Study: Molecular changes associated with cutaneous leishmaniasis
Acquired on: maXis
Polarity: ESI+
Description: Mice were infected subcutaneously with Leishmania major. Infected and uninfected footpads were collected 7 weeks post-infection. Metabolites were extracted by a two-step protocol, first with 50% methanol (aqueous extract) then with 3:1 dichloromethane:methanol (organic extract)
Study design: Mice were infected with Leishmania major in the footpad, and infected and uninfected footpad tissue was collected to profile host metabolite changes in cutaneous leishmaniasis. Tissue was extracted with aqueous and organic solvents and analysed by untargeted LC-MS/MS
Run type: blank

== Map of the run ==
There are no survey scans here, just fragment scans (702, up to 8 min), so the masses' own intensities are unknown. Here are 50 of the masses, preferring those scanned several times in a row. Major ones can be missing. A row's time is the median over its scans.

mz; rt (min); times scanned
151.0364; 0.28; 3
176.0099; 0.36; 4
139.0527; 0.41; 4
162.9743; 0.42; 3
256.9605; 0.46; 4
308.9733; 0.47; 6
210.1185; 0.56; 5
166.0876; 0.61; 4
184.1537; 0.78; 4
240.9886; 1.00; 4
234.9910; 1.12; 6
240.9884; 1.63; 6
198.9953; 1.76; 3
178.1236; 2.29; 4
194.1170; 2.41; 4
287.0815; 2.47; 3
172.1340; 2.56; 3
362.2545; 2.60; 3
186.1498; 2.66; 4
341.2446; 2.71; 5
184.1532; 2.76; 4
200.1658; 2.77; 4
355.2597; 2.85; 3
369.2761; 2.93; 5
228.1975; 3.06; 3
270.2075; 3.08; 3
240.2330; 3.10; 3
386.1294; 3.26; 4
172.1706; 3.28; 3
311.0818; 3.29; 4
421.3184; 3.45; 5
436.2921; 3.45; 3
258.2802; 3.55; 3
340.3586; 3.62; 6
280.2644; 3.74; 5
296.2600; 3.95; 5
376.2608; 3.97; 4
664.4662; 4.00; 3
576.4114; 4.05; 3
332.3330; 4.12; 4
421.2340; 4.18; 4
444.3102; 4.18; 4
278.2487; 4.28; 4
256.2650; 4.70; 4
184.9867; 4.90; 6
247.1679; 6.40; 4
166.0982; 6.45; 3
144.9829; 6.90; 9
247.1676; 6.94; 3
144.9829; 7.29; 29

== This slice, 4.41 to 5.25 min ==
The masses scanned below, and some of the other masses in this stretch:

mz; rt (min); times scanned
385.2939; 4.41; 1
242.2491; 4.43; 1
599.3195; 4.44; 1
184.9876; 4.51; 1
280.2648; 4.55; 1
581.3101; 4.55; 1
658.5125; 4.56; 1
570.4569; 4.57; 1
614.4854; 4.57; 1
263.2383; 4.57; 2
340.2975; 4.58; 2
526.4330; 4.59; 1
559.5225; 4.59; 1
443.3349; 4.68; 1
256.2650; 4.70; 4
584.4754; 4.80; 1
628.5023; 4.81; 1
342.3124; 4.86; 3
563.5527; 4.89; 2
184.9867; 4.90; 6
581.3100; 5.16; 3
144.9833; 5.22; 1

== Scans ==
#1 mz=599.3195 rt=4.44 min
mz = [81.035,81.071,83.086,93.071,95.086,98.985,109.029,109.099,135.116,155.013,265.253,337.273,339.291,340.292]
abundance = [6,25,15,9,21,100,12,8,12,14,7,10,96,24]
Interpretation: C27H52O12P+; most likely C27H51O12P as [M+H]+. No structure assigned.
Assigned peaks: m/z 339.291 C21H39O3+; m/z 337.273 C21H37O3+; m/z 265.253 C18H33O+; m/z 135.116 C10H15+; m/z 109.029 C6H5O2+; m/z 98.985 H4O4P+; m/z 95.086 C7H11+; m/z 93.071 C7H9+; m/z 83.086 C6H11+; m/z 81.071 C6H9+; m/z 81.035 C5H5O+

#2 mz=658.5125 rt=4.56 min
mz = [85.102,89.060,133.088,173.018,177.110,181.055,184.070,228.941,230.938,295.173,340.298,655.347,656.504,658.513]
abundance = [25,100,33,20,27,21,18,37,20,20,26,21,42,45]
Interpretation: Ion formula probably C33H72NO11+.

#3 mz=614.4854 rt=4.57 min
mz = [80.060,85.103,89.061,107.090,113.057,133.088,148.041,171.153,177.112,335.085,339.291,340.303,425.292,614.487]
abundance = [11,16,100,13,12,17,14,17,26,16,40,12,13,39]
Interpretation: Ion formula probably C31H68NO10+.

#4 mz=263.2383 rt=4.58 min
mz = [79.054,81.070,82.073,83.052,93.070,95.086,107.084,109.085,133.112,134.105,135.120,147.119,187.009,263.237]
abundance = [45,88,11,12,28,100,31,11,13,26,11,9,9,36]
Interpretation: The ion is C18H31O+.
Assigned peaks: m/z 263.237 C18H31O+ precursor; m/z 107.084 C8H11+; m/z 95.086 C7H11+; m/z 93.070 C7H9+; m/z 81.070 C6H9+; m/z 79.054 C6H7+

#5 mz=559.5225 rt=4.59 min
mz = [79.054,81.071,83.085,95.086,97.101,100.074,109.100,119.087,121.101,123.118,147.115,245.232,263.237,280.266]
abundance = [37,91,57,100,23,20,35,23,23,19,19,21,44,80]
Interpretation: The ion is C36H67N2O2+.
Assigned peaks: m/z 280.266 C18H34NO+; m/z 263.237 C18H31O+; m/z 123.118 C9H15+; m/z 121.101 C9H13+; m/z 119.087 C9H11+; m/z 109.100 C8H13+; m/z 100.074 C5H10NO+; m/z 97.101 C7H13+; m/z 95.086 C7H11+; m/z 83.085 C6H11+; m/z 81.071 C6H9+; m/z 79.054 C6H7+

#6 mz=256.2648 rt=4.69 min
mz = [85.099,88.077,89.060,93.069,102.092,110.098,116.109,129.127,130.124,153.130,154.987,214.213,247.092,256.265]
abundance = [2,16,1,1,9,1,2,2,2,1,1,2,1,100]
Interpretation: C16H34NO+; most likely C16H33NO as [M+H]+. No structure assigned.
Assigned peaks: m/z 256.265 C16H34NO+ precursor; m/z 130.124 C7H16NO+; m/z 129.127 C8H17O+; m/z 110.098 C7H12N+; m/z 102.092 C5H12NO+; m/z 93.069 C7H9+; m/z 88.077 C4H10NO+

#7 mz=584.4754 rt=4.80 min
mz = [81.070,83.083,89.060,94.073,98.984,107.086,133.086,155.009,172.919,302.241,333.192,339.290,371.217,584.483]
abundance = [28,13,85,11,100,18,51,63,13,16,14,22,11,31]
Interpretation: Small ions: 89.060 C4H9O2+. Possible markers: 89.060 (polyethylene glycol unit). No confident formula. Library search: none.

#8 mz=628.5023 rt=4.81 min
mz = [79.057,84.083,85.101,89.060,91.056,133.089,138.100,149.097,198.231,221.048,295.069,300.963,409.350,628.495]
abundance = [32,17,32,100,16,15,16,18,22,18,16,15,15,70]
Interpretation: Small ions: 89.060 C4H9O2+, 85.101 C6H13+. Possible markers: 89.060 (polyethylene glycol unit). No confident formula. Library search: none.

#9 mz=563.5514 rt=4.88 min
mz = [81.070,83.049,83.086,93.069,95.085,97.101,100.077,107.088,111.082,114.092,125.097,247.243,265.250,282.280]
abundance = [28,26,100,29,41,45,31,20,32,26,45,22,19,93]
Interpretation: The ion is C36H71N2O2+.
Assigned peaks: m/z 282.280 C18H36NO+; m/z 265.250 C18H33O+; m/z 247.243 C18H31+; m/z 125.097 C8H13O+; m/z 114.092 C6H12NO+; m/z 111.082 C7H11O+; m/z 100.077 C5H10NO+; m/z 97.101 C7H13+; m/z 95.085 C7H11+; m/z 93.069 C7H9+; m/z 83.086 C6H11+; m/z 83.049 C5H7O+; m/z 81.070 C6H9+

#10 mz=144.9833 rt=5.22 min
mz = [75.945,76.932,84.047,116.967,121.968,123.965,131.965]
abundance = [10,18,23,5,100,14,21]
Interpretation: Reads as inorganic or metal-containing ion. This scan alone may not settle the call.

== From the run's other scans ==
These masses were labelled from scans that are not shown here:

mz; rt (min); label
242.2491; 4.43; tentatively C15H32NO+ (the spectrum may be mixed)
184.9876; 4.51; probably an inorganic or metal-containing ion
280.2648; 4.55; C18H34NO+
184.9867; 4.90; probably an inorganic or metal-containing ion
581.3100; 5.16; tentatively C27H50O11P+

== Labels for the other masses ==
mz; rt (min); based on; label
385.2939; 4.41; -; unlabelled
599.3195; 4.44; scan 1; probably C27H51O12P [M+H]+
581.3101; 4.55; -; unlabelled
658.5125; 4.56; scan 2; tentatively C33H72NO11+
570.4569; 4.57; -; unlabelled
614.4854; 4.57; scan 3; tentatively C31H68NO10+
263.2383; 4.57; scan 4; C18H31O+
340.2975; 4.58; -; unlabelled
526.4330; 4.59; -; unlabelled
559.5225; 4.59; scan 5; C36H67N2O2+
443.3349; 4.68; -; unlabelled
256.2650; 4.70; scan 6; probably C16H33NO [M+H]+
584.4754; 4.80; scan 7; unlabelled
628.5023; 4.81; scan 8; unlabelled
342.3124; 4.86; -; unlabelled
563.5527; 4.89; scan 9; C36H71N2O2+
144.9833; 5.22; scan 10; probably an inorganic or metal-containing ion